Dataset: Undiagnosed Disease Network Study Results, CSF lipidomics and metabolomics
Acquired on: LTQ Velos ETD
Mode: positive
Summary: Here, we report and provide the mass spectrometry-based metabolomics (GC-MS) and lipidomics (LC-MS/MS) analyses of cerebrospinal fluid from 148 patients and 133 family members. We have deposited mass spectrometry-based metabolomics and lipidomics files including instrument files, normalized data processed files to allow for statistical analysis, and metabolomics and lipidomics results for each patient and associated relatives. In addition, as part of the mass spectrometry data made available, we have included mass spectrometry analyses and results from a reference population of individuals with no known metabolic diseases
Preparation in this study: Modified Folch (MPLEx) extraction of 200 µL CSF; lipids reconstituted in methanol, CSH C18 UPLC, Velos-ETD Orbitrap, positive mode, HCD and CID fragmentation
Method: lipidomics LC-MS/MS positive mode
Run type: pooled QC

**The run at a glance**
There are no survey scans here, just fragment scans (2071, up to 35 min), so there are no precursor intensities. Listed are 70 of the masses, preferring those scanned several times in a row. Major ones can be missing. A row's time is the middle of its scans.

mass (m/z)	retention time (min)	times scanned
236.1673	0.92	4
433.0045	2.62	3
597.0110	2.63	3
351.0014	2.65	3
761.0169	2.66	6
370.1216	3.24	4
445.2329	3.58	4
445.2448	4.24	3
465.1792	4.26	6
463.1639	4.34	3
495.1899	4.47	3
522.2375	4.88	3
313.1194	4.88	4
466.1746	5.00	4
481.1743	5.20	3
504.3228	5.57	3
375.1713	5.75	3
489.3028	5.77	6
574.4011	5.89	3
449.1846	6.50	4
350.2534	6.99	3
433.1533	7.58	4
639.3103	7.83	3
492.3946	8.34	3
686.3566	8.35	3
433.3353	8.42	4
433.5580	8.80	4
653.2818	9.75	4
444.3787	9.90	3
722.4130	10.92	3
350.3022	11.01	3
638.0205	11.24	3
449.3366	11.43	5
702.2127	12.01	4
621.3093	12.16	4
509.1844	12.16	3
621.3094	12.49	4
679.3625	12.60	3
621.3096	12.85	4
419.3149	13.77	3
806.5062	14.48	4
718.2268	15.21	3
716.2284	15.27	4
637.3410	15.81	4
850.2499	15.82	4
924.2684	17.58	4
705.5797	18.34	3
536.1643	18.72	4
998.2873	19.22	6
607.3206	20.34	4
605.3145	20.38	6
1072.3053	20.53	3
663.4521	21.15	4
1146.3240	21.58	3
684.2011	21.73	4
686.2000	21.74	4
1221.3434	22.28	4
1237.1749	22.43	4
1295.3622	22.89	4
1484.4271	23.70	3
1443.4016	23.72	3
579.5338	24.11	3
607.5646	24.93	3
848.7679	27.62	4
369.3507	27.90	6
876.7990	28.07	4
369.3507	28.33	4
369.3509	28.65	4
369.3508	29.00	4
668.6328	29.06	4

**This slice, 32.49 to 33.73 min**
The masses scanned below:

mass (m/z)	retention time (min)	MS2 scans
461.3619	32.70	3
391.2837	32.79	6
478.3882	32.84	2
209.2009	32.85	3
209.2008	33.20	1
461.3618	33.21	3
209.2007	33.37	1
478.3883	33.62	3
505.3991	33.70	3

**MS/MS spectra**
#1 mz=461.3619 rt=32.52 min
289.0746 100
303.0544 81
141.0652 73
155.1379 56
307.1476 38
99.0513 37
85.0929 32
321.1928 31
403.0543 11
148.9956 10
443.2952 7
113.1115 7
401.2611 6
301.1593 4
Ion formula probably C29H49O4+. This ion alone may not settle the call. Some main peaks are unassigned, so the spectrum may be mixed.

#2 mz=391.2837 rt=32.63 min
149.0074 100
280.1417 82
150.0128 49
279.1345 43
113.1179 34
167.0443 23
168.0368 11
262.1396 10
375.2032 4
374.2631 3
Ion formula probably C24H39O4+. A better scan would help confirm this. Some main peaks are unassigned, so the spectrum may be mixed.

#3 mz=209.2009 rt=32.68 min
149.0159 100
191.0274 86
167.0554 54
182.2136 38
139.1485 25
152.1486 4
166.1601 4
Reads as siloxane background ion. A better scan would help confirm this. Estimated probability 0.82.

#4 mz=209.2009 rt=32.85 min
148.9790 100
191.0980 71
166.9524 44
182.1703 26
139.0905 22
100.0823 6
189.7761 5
Ion formula C13H25N2+; adduct and structure open. A better scan would help confirm this. Some main peaks are unassigned, so the spectrum may be mixed.

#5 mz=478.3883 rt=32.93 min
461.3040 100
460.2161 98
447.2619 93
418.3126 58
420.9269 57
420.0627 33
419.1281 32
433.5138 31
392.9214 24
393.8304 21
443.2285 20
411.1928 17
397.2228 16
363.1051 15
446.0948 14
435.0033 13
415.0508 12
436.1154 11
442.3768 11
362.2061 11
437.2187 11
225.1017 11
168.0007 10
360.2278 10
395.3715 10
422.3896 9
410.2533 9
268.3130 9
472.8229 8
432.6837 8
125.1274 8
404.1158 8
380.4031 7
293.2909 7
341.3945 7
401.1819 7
Ion formula probably C29H52NO4+. Some main peaks are unassigned, so the spectrum may be mixed.

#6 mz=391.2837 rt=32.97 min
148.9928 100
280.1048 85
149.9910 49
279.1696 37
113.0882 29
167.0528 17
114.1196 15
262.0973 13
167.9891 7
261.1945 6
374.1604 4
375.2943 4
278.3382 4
Ion formula probably C24H39O4+. A better scan would help confirm this. Some main peaks are unassigned, so the spectrum may be mixed.

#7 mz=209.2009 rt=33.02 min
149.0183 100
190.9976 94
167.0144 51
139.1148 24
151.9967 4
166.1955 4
Ion formula C13H25N2+; adduct and structure open. A better scan would help confirm this. Some main peaks are unassigned, so the spectrum may be mixed.

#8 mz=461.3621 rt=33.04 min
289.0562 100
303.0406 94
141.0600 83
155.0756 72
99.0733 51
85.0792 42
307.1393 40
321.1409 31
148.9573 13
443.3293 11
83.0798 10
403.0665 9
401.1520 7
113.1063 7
Ion formula probably C29H49O4+. This ion alone may not settle the call. Some main peaks are unassigned, so the spectrum may be mixed.

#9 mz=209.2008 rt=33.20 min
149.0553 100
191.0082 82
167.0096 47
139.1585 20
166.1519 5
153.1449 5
Reads as siloxane background ion. A better scan would help confirm this. Estimated probability 0.93.

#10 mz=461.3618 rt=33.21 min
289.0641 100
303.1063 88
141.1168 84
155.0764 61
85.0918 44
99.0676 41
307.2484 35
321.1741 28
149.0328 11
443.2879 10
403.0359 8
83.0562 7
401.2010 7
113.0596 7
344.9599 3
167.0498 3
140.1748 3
Ion formula probably C29H49O4+. This ion alone may not settle the call. Some main peaks are unassigned, so the spectrum may be mixed.

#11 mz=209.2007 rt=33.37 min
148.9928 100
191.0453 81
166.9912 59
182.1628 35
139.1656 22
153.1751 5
Reads as siloxane background ion. A better scan would help confirm this. Estimated probability 0.93.

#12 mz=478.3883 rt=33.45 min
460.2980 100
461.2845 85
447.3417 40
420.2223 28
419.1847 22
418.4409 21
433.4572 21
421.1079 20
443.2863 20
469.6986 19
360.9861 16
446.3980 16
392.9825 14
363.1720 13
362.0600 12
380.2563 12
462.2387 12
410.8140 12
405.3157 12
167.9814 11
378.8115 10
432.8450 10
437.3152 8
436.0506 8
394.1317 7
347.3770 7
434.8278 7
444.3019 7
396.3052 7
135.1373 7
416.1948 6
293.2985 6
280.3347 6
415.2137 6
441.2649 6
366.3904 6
Ion formula probably C29H52NO4+. Some main peaks are unassigned, so the spectrum may be mixed.

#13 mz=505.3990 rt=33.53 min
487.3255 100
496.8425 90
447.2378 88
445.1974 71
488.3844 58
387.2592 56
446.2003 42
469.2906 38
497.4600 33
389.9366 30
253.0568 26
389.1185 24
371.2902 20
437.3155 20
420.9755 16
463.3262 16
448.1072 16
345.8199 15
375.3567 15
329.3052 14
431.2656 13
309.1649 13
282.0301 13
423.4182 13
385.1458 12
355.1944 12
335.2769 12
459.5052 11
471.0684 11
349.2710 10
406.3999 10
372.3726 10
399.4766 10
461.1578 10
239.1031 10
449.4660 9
Ion formula probably C30H53N2O4+. A better scan would help confirm this. Some main peaks are unassigned, so the spectrum may be mixed.

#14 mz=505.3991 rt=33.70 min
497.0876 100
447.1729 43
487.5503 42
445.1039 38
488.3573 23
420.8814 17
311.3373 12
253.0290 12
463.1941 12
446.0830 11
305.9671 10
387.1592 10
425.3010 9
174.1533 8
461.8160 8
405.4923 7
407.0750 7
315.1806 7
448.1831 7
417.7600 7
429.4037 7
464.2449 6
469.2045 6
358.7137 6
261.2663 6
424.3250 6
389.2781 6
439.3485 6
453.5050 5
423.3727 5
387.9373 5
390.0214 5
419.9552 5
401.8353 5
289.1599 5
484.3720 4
Ion formula probably C30H53N2O4+. A better scan would help confirm this. Some main peaks are unassigned, so the spectrum may be mixed.

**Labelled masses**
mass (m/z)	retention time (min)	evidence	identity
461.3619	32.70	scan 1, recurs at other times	tentatively C29H49O4+ (the spectrum may be mixed) (perhaps background, or a peak's tail)
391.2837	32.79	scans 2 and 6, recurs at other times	tentatively C24H39O4+ (the spectrum may be mixed) (perhaps background, or a peak's tail)
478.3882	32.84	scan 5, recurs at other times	tentatively C29H52NO4+ (the spectrum may be mixed) (perhaps background, or a peak's tail)
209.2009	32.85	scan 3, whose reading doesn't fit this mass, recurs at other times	not assigned (perhaps background, or a peak's tail)
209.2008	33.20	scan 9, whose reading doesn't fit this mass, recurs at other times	not assigned (perhaps background, or a peak's tail)
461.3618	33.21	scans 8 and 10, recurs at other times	tentatively C29H49O4+ (the spectrum may be mixed) (perhaps background, or a peak's tail)
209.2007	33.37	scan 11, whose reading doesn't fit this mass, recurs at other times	not assigned (perhaps background, or a peak's tail)
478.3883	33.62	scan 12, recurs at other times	tentatively C29H52NO4+ (the spectrum may be mixed) (perhaps background, or a peak's tail)
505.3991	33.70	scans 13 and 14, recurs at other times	tentatively C30H53N2O4+ (the spectrum may be mixed) (perhaps background, or a peak's tail)